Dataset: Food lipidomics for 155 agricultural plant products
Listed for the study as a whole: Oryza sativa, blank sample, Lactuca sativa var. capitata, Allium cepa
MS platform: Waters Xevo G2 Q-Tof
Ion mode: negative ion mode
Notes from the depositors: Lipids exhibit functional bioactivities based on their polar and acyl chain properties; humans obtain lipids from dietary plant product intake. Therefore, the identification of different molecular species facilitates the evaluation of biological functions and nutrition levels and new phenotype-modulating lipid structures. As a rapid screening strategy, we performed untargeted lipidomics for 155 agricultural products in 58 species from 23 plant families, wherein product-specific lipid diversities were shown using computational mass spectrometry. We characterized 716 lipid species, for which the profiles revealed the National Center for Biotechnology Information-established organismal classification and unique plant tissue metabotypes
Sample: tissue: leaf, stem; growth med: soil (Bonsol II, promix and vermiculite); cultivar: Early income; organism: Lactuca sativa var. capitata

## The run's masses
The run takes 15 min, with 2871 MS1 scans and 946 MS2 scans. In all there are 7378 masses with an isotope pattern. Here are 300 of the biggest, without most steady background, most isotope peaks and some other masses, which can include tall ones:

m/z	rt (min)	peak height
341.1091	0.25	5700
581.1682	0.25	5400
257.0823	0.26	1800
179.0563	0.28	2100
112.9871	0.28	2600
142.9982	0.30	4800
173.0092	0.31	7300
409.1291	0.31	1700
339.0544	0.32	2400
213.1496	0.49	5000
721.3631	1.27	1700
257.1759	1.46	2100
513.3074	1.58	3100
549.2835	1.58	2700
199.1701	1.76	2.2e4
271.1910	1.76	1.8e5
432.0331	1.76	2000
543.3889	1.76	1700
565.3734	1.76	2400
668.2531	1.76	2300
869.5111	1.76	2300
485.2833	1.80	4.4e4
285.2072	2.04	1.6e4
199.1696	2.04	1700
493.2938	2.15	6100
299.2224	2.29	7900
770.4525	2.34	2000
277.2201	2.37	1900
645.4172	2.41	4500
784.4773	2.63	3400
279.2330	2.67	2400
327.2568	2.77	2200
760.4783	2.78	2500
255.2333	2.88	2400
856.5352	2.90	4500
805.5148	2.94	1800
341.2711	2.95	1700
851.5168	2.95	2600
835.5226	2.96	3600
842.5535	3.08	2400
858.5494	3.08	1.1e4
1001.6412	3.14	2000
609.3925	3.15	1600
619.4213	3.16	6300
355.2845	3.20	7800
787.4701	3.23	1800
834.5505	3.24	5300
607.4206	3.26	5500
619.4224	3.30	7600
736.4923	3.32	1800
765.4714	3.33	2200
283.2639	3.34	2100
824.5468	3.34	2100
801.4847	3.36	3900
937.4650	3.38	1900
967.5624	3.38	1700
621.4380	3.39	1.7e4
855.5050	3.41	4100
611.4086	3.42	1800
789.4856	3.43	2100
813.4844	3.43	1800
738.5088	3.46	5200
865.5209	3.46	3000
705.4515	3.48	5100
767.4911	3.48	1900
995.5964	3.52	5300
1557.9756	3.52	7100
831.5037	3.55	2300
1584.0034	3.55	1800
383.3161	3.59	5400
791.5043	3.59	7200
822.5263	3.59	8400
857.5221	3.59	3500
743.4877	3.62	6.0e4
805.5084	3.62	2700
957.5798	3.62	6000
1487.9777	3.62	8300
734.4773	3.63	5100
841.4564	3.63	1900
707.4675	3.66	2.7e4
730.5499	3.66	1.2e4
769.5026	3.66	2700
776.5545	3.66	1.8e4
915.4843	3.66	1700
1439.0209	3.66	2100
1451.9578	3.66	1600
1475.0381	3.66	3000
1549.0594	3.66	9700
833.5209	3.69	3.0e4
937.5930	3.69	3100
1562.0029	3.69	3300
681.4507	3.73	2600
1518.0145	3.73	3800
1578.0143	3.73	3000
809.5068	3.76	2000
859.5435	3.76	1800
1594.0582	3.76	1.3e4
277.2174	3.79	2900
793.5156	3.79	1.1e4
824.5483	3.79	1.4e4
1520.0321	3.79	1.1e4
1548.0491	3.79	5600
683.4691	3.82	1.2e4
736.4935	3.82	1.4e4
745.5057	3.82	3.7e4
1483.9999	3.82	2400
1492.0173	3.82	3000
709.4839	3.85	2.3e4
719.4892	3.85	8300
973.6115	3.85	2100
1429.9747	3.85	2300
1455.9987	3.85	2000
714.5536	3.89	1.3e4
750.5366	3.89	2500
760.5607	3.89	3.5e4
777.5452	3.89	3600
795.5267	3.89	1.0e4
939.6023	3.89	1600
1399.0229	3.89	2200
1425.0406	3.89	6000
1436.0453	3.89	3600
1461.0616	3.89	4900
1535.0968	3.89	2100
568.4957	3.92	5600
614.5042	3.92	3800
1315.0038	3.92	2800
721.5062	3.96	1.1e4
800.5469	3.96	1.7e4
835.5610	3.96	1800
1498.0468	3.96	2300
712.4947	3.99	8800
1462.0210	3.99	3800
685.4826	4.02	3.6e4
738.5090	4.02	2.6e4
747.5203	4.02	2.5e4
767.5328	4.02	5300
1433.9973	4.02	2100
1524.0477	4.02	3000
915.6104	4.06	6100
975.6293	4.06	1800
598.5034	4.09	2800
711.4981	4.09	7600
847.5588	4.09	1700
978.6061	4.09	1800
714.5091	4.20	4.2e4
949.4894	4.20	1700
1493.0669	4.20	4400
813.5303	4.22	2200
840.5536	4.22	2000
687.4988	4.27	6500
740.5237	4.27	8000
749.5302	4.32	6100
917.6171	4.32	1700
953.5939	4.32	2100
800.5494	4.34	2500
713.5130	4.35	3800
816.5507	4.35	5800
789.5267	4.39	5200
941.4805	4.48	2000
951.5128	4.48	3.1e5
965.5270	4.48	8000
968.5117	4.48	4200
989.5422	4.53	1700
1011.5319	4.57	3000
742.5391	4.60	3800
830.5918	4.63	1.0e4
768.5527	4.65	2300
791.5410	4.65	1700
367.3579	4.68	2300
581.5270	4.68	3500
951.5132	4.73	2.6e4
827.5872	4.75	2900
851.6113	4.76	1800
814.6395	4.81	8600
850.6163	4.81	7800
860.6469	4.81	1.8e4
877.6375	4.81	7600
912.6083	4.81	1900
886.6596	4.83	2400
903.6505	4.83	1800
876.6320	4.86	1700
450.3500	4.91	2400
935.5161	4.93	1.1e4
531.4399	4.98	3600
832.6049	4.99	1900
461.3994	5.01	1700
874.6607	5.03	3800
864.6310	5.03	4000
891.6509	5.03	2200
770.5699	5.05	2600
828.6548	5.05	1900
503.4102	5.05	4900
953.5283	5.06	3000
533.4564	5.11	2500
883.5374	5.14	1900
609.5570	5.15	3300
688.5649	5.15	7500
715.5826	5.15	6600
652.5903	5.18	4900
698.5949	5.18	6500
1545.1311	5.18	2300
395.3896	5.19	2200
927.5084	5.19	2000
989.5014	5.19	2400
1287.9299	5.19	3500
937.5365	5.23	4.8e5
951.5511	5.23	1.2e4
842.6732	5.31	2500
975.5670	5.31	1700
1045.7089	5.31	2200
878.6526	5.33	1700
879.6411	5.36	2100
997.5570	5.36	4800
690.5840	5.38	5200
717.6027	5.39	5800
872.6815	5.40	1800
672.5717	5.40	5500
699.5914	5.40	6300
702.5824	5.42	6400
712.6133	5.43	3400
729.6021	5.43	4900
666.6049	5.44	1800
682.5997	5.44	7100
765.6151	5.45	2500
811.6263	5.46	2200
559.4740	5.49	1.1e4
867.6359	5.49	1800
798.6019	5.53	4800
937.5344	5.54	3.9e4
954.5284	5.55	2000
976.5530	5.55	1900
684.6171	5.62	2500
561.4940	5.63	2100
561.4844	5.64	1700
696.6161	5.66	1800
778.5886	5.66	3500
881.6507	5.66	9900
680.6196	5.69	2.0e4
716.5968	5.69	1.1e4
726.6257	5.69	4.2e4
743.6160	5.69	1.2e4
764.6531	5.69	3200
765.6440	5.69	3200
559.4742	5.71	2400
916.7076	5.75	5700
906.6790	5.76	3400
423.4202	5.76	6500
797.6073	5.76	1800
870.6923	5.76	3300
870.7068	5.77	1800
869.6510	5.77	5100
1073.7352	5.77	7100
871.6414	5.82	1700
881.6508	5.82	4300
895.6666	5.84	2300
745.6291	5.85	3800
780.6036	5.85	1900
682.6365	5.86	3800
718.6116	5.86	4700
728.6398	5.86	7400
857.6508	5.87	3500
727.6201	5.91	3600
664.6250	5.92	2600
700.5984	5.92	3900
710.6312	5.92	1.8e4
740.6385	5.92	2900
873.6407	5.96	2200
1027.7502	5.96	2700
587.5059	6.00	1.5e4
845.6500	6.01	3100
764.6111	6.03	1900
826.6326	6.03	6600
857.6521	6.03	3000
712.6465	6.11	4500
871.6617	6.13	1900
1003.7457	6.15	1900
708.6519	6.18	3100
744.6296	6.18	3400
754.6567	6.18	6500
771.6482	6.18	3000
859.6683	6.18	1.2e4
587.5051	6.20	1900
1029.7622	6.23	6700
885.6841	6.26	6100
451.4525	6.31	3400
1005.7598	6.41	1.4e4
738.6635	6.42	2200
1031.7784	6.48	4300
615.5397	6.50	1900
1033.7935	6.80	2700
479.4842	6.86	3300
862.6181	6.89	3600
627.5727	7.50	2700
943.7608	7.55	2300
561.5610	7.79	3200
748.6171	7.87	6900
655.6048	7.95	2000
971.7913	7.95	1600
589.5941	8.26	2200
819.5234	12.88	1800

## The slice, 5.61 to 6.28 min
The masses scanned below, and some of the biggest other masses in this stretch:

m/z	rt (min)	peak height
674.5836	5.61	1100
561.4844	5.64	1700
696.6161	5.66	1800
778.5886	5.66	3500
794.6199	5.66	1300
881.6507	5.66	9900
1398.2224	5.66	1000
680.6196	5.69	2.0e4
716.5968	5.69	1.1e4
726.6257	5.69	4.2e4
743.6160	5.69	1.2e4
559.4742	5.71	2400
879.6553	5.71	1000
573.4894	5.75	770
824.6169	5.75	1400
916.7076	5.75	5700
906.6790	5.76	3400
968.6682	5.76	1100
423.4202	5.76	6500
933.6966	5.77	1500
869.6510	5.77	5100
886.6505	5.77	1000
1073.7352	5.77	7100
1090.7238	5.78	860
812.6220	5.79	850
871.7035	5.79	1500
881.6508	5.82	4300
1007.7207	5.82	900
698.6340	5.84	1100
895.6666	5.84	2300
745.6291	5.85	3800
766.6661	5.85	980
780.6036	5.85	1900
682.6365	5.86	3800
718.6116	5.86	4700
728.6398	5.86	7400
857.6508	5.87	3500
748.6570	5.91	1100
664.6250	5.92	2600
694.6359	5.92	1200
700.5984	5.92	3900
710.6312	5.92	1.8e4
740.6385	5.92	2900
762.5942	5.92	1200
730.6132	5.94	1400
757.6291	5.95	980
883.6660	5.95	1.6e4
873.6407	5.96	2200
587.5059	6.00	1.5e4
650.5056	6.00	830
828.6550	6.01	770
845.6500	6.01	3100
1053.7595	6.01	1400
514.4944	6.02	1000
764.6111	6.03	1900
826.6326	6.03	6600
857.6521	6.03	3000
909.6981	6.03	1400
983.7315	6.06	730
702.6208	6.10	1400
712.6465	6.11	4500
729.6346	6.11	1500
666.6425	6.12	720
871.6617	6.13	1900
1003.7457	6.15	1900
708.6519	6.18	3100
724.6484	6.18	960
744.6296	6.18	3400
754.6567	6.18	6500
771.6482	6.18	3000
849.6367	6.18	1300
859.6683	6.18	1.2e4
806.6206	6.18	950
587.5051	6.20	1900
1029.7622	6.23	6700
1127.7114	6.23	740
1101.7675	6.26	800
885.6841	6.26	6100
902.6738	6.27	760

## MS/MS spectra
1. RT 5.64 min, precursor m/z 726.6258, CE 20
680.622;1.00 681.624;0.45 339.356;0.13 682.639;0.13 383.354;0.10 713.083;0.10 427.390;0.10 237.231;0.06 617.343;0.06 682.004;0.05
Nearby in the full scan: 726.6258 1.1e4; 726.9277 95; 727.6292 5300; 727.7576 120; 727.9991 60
The ion is C43H84NO7-. Class: Sphingolipids.
Annotated peaks:
682.639 C42H84NO5- (loss of CO2)
680.622 C42H82NO5- (loss of CH2O2)
383.354 C24H47O3-

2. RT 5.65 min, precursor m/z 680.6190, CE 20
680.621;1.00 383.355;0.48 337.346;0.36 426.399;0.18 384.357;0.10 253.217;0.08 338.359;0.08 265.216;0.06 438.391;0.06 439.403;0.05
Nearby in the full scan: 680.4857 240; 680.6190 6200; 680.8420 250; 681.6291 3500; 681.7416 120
Appears at about the same time as scan 1, and the two masses fit one molecule, C42H83NO5, as [M+HCOO]- there and [M-H]- here. The ion is then C42H82NO5-.
Annotated peaks:
680.621 C42H82NO5- precursor
426.399 C26H52NO3-
383.355 C24H47O3-
337.346 C23H45O-
265.216 C17H29O2-
253.217 C16H29O2-

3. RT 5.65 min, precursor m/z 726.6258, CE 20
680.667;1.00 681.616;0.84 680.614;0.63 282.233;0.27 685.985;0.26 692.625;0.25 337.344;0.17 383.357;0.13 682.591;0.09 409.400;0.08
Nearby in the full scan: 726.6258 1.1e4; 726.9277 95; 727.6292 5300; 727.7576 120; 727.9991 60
Appears at about the same time as scan 2, and together they fit one molecule, C42H83NO5, as [M-H]- there and [M+HCOO]- here. So this ion is probably C43H84NO7-.

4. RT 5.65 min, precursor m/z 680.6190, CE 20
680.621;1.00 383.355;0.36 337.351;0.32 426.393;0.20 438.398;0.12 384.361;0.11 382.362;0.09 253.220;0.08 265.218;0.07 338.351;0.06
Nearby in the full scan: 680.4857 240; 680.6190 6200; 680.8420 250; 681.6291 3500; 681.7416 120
Elutes with scan 1, and the two masses fit one molecule, C42H83NO5, as [M+HCOO]- there and [M-H]- here. The ion is then C42H82NO5-.
Annotated peaks:
680.621 C42H82NO5- precursor
438.398 C27H52NO3-
426.393 C26H52NO3-
383.355 C24H47O3-
337.351 C23H45O-
265.218 C17H29O2-
253.220 C16H29O2-

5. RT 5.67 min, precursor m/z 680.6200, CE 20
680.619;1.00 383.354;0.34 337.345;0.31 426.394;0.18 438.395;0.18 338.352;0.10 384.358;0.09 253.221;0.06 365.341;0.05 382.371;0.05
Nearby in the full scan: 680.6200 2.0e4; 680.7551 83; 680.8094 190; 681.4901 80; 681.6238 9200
Elutes with scan 1, and the two masses fit one molecule, C42H83NO5, as [M+HCOO]- there and [M-H]- here. So this ion is probably C42H82NO5-.
Annotated peaks:
680.619 C42H82NO5- precursor
438.395 C27H52NO3-
426.394 C26H52NO3-
383.354 C24H47O3-
382.371 C24H48NO2-
365.341 C24H45O2-
337.345 C23H45O-

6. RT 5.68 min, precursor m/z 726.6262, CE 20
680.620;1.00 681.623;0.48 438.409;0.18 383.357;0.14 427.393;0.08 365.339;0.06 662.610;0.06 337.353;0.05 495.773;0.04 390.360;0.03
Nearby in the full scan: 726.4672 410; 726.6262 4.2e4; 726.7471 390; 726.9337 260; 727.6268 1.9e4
Comes out with scan 2, and together they fit one molecule, C42H83NO5, as [M-H]- there and [M+HCOO]- here. So this ion is probably C43H84NO7-.
Annotated peaks:
680.620 C42H82NO5- (loss of CH2O2)
662.610 C42H80NO4- (loss of CH2O2 + H2O)

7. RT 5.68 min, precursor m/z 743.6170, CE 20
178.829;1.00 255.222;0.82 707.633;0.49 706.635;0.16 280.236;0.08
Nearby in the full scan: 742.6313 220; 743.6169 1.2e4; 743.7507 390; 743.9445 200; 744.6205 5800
Appears at about the same time as scan 2, and the two masses fit one molecule, C42H83NO5, as [M-H]- there and [M+NO3]- here. From this scan alone: Best ion formula, uncertain: C47H83O6-. A better scan would help confirm this. Some main peaks are unassigned, so the spectrum may be mixed.

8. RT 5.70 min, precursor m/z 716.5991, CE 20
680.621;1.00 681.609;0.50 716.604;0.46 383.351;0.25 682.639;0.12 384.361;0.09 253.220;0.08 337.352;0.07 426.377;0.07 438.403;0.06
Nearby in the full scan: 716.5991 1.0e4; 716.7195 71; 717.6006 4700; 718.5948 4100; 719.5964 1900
Appears at about the same time as scan 2, and the two masses fit one molecule, C42H83NO5, as [M-H]- there and [M+Cl]- here. Likely the lipid Cer 42:1;O4 (C42H83NO5, [M+Cl]-). This ion alone may not settle the call.
Annotated peaks:
716.604 C42H83ClNO5- precursor
680.621 C42H82NO5- (loss of HCl)
383.351 C24H47O3-
253.220 C16H29O2-

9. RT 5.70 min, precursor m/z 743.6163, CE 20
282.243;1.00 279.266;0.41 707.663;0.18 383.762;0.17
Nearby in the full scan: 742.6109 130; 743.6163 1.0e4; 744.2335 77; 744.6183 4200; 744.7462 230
Comes out with scan 8, and together they fit one molecule, C42H83NO5, as [M+Cl]- there and [M+NO3]- here. Going by this scan only: Best ion formula, uncertain: C47H83O6-. A better scan would help confirm this. Some main peaks are unassigned, so the spectrum may be mixed.

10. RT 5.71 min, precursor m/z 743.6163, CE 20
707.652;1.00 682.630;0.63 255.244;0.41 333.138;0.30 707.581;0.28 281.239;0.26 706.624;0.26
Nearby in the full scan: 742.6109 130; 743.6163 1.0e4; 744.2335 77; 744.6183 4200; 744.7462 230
Elutes with scan 8, and together they fit one molecule, C42H83NO5, as [M+Cl]- there and [M+NO3]- here. Without that clue: Best ion formula, uncertain: C47H83O6-. A better scan would help confirm this. Some main peaks are unassigned, so the spectrum may be mixed.

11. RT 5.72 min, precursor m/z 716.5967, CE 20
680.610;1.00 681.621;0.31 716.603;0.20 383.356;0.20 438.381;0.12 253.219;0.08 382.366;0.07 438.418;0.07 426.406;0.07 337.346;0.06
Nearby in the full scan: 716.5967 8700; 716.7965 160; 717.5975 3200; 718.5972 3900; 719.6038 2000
Elutes with scan 2, and together they fit one molecule, C42H83NO5, as [M-H]- there and [M+Cl]- here. That would make the ion C42H83ClNO5-.

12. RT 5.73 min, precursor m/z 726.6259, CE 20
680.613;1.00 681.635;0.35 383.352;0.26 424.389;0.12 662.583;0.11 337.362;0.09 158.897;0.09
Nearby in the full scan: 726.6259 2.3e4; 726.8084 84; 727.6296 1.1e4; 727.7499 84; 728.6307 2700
Elutes with scan 8, and the two masses fit one molecule, C42H83NO5, as [M+Cl]- there and [M+HCOO]- here. That would make the ion C43H84NO7-.

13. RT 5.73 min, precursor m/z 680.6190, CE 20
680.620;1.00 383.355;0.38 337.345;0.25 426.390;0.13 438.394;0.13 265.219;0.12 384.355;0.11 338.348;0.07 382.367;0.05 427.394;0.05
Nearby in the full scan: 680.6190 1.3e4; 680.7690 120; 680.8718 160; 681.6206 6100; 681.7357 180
Comes out with scan 8, and the two masses fit one molecule, C42H83NO5, as [M+Cl]- there and [M-H]- here. Likely the lipid Cer 42:1;O4 (C42H83NO5, [M-H]-). This ion alone may not settle the call.
Annotated peaks:
680.620 C42H82NO5- precursor
438.394 C27H52NO3-
383.355 C24H47O3-
382.367 C24H48NO2-
265.219 C17H29O2-

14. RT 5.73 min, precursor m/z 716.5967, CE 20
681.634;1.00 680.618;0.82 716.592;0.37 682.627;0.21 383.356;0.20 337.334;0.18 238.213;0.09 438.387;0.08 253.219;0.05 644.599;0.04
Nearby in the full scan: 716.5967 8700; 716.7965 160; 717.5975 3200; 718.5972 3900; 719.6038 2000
Elutes with scan 2, and the two masses fit one molecule, C42H83NO5, as [M-H]- there and [M+Cl]- here. The ion is then C42H83ClNO5-.
Annotated peaks:
716.592 C42H83ClNO5- precursor
680.618 C42H82NO5- (loss of HCl)
644.599 C42H78NO3-
438.387 C28H53ClN-
383.356 C24H47O3-
253.219 C16H29O2-

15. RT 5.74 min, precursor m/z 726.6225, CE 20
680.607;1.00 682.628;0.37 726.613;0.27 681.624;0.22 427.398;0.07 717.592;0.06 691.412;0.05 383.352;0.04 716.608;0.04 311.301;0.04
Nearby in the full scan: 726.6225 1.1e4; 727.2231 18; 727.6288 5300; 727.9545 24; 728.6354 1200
Appears at about the same time as scan 8, and the two masses fit one molecule, C42H83NO5, as [M+Cl]- there and [M+HCOO]- here. That would make the ion C43H84NO7-.

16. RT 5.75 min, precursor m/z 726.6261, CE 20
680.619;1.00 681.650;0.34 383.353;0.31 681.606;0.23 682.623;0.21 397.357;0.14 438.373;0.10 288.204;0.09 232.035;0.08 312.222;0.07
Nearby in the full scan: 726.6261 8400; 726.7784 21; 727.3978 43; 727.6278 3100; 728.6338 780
Appears at about the same time as scan 8, and together they fit one molecule, C42H83NO5, as [M+Cl]- there and [M+HCOO]- here. So this ion is probably C43H84NO7-.
Annotated peaks:
681.606 C42H81O6- (loss of CH3NO)
680.619 C42H82NO5- (loss of CH2O2)
383.353 C24H47O3-

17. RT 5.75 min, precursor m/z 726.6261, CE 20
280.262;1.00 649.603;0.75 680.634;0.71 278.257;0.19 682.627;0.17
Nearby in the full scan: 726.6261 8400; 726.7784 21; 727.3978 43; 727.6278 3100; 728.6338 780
Elutes with scan 8, and together they fit one molecule, C42H83NO5, as [M+Cl]- there and [M+HCOO]- here. The ion is then C43H84NO7-.

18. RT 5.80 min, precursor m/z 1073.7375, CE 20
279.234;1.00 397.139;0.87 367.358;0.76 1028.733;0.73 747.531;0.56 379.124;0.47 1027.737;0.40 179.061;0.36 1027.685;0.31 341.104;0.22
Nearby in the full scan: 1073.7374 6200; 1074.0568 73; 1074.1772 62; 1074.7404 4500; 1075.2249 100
Mass differences fit CH2O2 to 1027.737. No confident formula. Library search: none.

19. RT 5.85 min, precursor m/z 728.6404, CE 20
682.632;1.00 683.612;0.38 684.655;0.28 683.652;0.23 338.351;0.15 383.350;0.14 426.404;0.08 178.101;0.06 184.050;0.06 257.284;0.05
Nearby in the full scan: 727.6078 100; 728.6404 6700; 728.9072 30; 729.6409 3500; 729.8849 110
The ion is C43H86NO7-. Class: Sphingolipids. A better scan would help confirm this.
Annotated peaks:
684.655 C42H86NO5- (loss of CO2)
682.632 C42H84NO5- (loss of CH2O2)
383.350 C24H47O3-
257.284 C17H37O-

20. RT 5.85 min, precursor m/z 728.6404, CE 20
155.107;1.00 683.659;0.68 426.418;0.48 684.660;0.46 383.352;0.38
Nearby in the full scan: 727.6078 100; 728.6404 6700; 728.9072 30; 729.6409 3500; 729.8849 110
Best ion formula, uncertain: C43H86NO7-. A better scan would help confirm this.

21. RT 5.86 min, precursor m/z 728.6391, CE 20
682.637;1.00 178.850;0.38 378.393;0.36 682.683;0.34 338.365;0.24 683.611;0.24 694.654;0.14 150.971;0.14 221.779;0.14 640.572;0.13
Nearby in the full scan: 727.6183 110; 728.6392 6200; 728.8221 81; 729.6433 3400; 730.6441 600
Best ion formula, uncertain: C43H86NO7-. Some main peaks are unassigned, so the spectrum may be mixed.

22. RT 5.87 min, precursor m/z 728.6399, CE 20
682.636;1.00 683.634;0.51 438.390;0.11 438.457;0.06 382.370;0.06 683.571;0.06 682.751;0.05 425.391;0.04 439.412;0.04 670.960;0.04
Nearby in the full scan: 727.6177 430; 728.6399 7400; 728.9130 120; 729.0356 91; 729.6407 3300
The ion is C43H86NO7-. Class: Sphingolipids. A better scan would help confirm this.
Annotated peaks:
682.636 C42H84NO5- (loss of CH2O2)
382.370 C24H48NO2-

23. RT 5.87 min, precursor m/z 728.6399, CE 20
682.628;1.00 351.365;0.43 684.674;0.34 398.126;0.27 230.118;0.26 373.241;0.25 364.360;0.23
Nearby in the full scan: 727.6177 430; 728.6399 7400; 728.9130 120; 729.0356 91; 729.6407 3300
Best ion formula, uncertain: C43H86NO7-.

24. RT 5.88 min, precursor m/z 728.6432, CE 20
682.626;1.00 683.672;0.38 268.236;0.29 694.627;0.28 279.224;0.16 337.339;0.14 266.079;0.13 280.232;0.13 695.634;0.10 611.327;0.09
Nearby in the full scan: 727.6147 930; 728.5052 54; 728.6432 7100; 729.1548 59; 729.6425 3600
Best ion formula, uncertain: C43H86NO7-. A better scan would help confirm this. Some main peaks are unassigned, so the spectrum may be mixed.

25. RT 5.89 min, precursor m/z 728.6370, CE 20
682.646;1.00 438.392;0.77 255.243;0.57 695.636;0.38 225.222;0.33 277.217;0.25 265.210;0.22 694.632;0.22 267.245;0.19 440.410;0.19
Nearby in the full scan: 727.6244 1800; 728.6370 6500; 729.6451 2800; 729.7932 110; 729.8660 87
Best ion formula, uncertain: C43H86NO7-. A better scan would help confirm this.

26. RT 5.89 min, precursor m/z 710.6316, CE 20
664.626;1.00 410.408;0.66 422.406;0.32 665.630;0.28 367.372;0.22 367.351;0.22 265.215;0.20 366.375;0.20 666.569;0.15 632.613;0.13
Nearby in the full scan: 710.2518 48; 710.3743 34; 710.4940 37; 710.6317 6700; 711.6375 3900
The ion is C43H84NO6-. A better scan would help confirm this.

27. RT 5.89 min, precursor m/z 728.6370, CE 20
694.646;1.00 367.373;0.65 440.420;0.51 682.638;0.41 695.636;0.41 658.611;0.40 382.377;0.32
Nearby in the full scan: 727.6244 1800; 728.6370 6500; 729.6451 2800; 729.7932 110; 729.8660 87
The ion is C43H86NO7-. A better scan would help confirm this. Some main peaks are unassigned, so the spectrum may be mixed.

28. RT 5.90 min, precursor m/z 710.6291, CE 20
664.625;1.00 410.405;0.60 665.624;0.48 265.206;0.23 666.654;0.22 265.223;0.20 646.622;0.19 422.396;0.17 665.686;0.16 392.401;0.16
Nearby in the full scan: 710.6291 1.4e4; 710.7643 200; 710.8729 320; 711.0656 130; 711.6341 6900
Best ion formula, uncertain: C43H84NO6-. Class: Sphingolipids.
Annotated peaks:
664.625 C42H82NO4- (loss of CH2O2)
646.622 C42H80NO3- (loss of CH2O2 + H2O)
410.405 C26H52NO2-

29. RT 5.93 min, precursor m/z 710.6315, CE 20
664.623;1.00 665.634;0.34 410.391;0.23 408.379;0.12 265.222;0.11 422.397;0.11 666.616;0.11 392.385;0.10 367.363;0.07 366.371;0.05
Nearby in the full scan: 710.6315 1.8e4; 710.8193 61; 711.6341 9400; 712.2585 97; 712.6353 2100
The ion is C43H84NO6-. A better scan would help confirm this.
Annotated peaks:
664.623 C42H82NO4- (loss of CH2O2)
366.371 C24H48NO-

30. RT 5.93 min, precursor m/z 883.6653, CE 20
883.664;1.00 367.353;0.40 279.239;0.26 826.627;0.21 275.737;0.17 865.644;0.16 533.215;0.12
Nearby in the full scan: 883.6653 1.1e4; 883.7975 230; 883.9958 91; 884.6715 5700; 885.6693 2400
Best ion formula, uncertain: C54H91O9-. A better scan would help confirm this.

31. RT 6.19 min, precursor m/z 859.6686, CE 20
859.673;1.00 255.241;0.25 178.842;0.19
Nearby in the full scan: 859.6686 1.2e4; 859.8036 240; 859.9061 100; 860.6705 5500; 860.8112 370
Best ion formula, uncertain: C52H91O9-. A better scan would help confirm this.

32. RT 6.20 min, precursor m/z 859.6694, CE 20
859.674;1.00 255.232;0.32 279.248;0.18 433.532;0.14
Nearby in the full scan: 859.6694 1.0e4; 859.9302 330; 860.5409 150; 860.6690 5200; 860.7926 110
Best ion formula, uncertain: C52H91O9-. A better scan would help confirm this.
Annotated peaks:
859.674 C52H91O9- precursor
255.232 C16H31O2-

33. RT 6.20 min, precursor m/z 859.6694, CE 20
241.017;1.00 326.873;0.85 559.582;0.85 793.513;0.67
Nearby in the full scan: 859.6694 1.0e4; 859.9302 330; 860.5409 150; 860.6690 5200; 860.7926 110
Best ion formula, uncertain: C52H91O9-. A better scan would help confirm this.
Annotated peaks:
559.582 C39H75O-

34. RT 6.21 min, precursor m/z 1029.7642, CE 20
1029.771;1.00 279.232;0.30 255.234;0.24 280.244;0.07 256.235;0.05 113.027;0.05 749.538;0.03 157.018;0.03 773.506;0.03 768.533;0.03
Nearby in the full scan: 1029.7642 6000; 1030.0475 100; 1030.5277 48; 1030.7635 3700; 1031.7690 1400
Likely formula C61H106O12 ([M-H]-, ion C61H105O12-).
Possible structures for C61H106O12 [M-H]- (probability):
25% CCCCCC=CCC=CCCCCCCCC(=O)OCC(COC1OC(C(=O)O)C(O)C(O)C1OC(=O)CCCCCCCC=CCC=CCCCCC)OC(=O)CCCCCCCCCCCCCCC
24% CCCCCC=CCC=CCCCCCCCC(=O)OCC(COC1OC(C(=O)O)C(O)C(O)C1OC(=O)CCCCCCCCCCCCCCC)OC(=O)CCCCCCCC=CCC=CCCCCC
51% not listed
Annotated peaks:
1029.771 C61H105O12- precursor
749.538 C40H77O12-
279.232 C18H31O2-
255.234 C16H31O2-

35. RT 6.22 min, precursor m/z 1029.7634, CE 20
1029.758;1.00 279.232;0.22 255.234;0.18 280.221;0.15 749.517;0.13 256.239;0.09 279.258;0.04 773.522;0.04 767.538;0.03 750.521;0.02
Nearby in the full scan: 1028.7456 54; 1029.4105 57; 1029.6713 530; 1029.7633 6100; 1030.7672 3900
Likely formula C61H106O12 ([M-H]-, ion C61H105O12-). A better scan would help confirm this.
Possible structures for C61H106O12 [M-H]- (probability):
18% CCCCCC=CCC=CCCCCCCCC(=O)OCC(COC1OC(C(=O)O)C(O)C(O)C1OC(=O)CCCCCCCC=CCC=CCCCCC)OC(=O)CCCCCCCCCCCCCCC
17% CCCCCC=CCC=CCCCCCCCC(=O)OCC(COC1OC(C(=O)O)C(O)C(O)C1OC(=O)CCCCCCCCCCCCCCC)OC(=O)CCCCCCCC=CCC=CCCCCC
65% not listed
Annotated peaks:
1029.758 C61H105O12- precursor
773.522 C45H73O10-
767.538 C43H75O11-
749.517 C43H73O10-
279.232 C18H31O2-
255.234 C16H31O2-

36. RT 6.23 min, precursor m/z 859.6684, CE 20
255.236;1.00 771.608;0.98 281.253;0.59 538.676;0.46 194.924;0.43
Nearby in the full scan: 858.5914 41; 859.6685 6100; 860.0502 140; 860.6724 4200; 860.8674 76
Tentatively Sitoindoside I, CCCCCCCCCCCCCCCC(=O)OCC1OC(OC2CCC3(C)C(=CCC4C3CCC3(C)C(C(C)CCC(CC)C(C)C)CCC43)C2)C(O)C(O)C1O or a related isomer (C51H90O7, [M+HCOO]-).
Possible structures for C51H90O7 [M+HCOO]- (probability):
46% Sitoindoside I, CCCCCCCCCCCCCCCC(=O)OCC1OC(OC2CCC3(C)C(=CCC4C3CCC3(C)C(C(C)CCC(CC)C(C)C)CCC43)C2)C(O)C(O)C1O
54% not listed
Annotated peaks:
771.608 C48H83O7- (loss of C4H8O2)
255.236 C16H31O2-

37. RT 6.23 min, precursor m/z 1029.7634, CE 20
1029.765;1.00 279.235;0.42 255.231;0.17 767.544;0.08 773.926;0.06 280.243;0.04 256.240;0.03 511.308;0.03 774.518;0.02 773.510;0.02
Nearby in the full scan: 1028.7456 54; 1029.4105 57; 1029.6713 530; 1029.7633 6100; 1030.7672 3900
Best ion formula, uncertain: C61H105O12-.
Possible structures for C61H106O12 [M-H]- (probability):
6% CCCCCC=CCC=CCCCCCCCC(=O)OCC(COC1OC(C(=O)O)C(O)C(O)C1OC(=O)CCCCCCCCCCCCCCC)OC(=O)CCCCCCCC=CCC=CCCCCC
5% CCCCCC=CCC=CCCCCCCCC(=O)OCC(COC1OC(C(=O)O)C(O)C(O)C1OC(=O)CCCCCCCC=CCC=CCCCCC)OC(=O)CCCCCCCCCCCCCCC
4% CCCC=CCC=CCCCCCCCC(=O)OC1C(OCC(COC(=O)CCCCCCCC=CCC=CCCCCC)OC(=O)CCCCCCCCCCCCCCCCC)OC(C(=O)O)C(O)C1O
4% CCCCC=CCCCCCCCC(=O)OC(COC(=O)CCCCCCCC=CCC=CCCCCC)COC1OC(C(=O)O)C(O)C(O)C1OC(=O)CCCCCCCCCC=CCCCCCCCC
3% CCCC=CCC=CCCCCCCCC(=O)OC(COC(=O)CCCCCCCC=CCC=CCCCCC)COC1OC(C(=O)O)C(O)C(O)C1OC(=O)CCCCCCCCCCCCCCCCC
78% not listed
Annotated peaks:
1029.765 C61H105O12- precursor
767.544 C47H75O8-
511.308 C31H43O6-
279.235 C18H31O2-

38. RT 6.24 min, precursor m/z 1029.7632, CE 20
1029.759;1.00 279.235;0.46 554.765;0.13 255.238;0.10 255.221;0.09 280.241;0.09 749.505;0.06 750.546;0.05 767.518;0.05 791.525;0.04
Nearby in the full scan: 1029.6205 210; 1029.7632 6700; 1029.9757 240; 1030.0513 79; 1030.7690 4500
Likely formula C61H106O12 ([M-H]-, ion C61H105O12-). A better scan would help confirm this.
Possible structures for C61H106O12 [M-H]- (probability):
18% CCCCCC=CCC=CCCCCCCCC(=O)OCC(COC1OC(C(=O)O)C(O)C(O)C1OC(=O)CCCCCCCC=CCC=CCCCCC)OC(=O)CCCCCCCCCCCCCCC
17% CCCCCC=CCC=CCCCCCCCC(=O)OCC(COC1OC(C(=O)O)C(O)C(O)C1OC(=O)CCCCCCCCCCCCCCC)OC(=O)CCCCCCCC=CCC=CCCCCC
65% not listed
Annotated peaks:
1029.759 C61H105O12- precursor
279.235 C18H31O2-

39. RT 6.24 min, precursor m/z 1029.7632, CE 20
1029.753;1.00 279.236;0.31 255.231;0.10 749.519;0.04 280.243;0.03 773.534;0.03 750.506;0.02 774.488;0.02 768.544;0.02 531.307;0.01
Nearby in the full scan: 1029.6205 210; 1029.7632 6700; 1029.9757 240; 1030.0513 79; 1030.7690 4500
Likely formula C61H106O12 ([M-H]-, ion C61H105O12-).
Possible structures for C61H106O12 [M-H]- (probability):
25% CCCCCC=CCC=CCCCCCCCC(=O)OCC(COC1OC(C(=O)O)C(O)C(O)C1OC(=O)CCCCCCCC=CCC=CCCCCC)OC(=O)CCCCCCCCCCCCCCC
24% CCCCCC=CCC=CCCCCCCCC(=O)OCC(COC1OC(C(=O)O)C(O)C(O)C1OC(=O)CCCCCCCCCCCCCCC)OC(=O)CCCCCCCC=CCC=CCCCCC
51% not listed
Annotated peaks:
1029.753 C61H105O12- precursor
749.519 C43H73O10-
279.236 C18H31O2-
255.231 C16H31O2-

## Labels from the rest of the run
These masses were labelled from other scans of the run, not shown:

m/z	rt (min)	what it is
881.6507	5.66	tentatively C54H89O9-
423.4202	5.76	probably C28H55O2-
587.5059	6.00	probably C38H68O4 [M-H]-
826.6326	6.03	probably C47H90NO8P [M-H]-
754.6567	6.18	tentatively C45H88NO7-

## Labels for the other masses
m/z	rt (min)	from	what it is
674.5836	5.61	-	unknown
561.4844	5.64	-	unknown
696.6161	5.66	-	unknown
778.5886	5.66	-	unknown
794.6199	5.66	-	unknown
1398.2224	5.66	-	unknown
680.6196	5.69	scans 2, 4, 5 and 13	likely Cer 42:1;O4, C42H83NO5 [M-H]-
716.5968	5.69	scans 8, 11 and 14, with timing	probably [M+Cl]- of the molecule that gives 680.6196 (likely Cer 42:1;O4)
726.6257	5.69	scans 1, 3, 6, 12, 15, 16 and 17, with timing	probably [M+HCOO]- of the molecule that gives 680.6196 (likely Cer 42:1;O4)
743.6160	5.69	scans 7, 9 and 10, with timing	tentatively C47H83O6- (the spectrum may be mixed), though it may just be [M+NO3]- of the molecule that gives 680.6196 (likely Cer 42:1;O4)
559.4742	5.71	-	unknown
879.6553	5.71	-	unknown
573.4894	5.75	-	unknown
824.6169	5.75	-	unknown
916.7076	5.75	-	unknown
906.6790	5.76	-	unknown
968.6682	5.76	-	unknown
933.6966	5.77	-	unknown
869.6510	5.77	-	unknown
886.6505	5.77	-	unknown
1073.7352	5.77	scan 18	unknown
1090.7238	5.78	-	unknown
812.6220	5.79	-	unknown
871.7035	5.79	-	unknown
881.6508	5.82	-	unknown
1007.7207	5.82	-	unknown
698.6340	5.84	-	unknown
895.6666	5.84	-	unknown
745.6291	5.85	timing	probably [M+NO3]- of the molecule that gives 728.6398 (C42H85NO5)
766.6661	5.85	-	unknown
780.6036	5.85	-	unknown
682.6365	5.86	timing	probably [M-H]- of the molecule that gives 728.6398 (C42H85NO5)
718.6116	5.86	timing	probably [M+Cl]- of the molecule that gives 728.6398 (C42H85NO5)
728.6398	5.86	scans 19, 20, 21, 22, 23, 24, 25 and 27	probably C43H86NO7-, which with 682.6365, 718.6116 and 745.6291 fits [M+HCOO]- of C42H85NO5
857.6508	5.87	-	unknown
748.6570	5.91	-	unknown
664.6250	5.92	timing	probably [M-H]- of the molecule that gives 710.6312 (C42H83NO4)
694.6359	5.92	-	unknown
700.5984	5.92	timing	probably [M+Cl]- of the molecule that gives 710.6312 (C42H83NO4)
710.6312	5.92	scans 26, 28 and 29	probably C43H84NO6-, which with 664.6250 and 700.5984 fits [M+HCOO]- of C42H83NO4
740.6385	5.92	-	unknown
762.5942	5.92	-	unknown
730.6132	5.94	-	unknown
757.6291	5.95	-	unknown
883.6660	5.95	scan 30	tentatively C54H91O9-
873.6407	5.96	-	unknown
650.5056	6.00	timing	probably [M+NO3]- of the molecule that gives 587.5059 (C38H68O4)
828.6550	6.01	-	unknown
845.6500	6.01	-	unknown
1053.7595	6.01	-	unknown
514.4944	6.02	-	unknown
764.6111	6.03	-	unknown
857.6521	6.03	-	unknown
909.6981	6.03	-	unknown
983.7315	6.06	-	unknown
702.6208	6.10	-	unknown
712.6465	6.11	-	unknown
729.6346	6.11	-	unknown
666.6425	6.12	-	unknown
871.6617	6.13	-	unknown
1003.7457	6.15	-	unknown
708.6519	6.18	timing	probably [M-H]- of the molecule that gives 754.6567 (tentatively C44H87NO5)
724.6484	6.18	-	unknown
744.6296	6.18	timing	probably [M+Cl]- of the molecule that gives 754.6567 (tentatively C44H87NO5)
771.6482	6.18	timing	probably [M+NO3]- of the molecule that gives 754.6567 (tentatively C44H87NO5)
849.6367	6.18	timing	probably [M+Cl]- of the molecule that gives 859.6683 (tentatively Sitoindoside I or an isomer)
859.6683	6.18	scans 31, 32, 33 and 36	tentatively Sitoindoside I or an isomer, C51H90O7 [M+HCOO]-
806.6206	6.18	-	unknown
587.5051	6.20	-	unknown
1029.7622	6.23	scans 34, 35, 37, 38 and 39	probably C61H106O12 [M-H]-
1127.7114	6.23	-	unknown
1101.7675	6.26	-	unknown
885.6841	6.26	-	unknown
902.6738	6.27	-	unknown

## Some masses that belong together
- At 5.69 min, 3 masses probably come from one molecule, likely Cer 42:1;O4 (C42H83NO5): 680.6196 [M-H]-, 726.6257 [M+HCOO]- and 716.5968 [M+Cl]-.
- At 5.86 min, 4 masses probably come from one molecule, C42H85NO5: 728.6398 [M+HCOO]-, 682.6365 [M-H]-, 718.6116 [M+Cl]- and 745.6291 [M+NO3]-.
- At 5.92 min, 3 masses probably come from one molecule, C42H83NO4: 710.6312 [M+HCOO]-, 664.6250 [M-H]- and 700.5984 [M+Cl]-.
- At 6.00 min, 2 masses probably come from one molecule, C38H68O4: 587.5059 [M-H]- and 650.5056 [M+NO3]-.
- At 6.18 min, 2 masses probably come from one molecule, tentatively Sitoindoside I or an isomer (C51H90O7): 859.6683 [M+HCOO]- and 849.6367 [M+Cl]-.
- At 6.18 min, 4 masses probably come from one molecule, C44H87NO5: 754.6567 [M+HCOO]-, 708.6519 [M-H]-, 744.6296 [M+Cl]- and 771.6482 [M+NO3]-.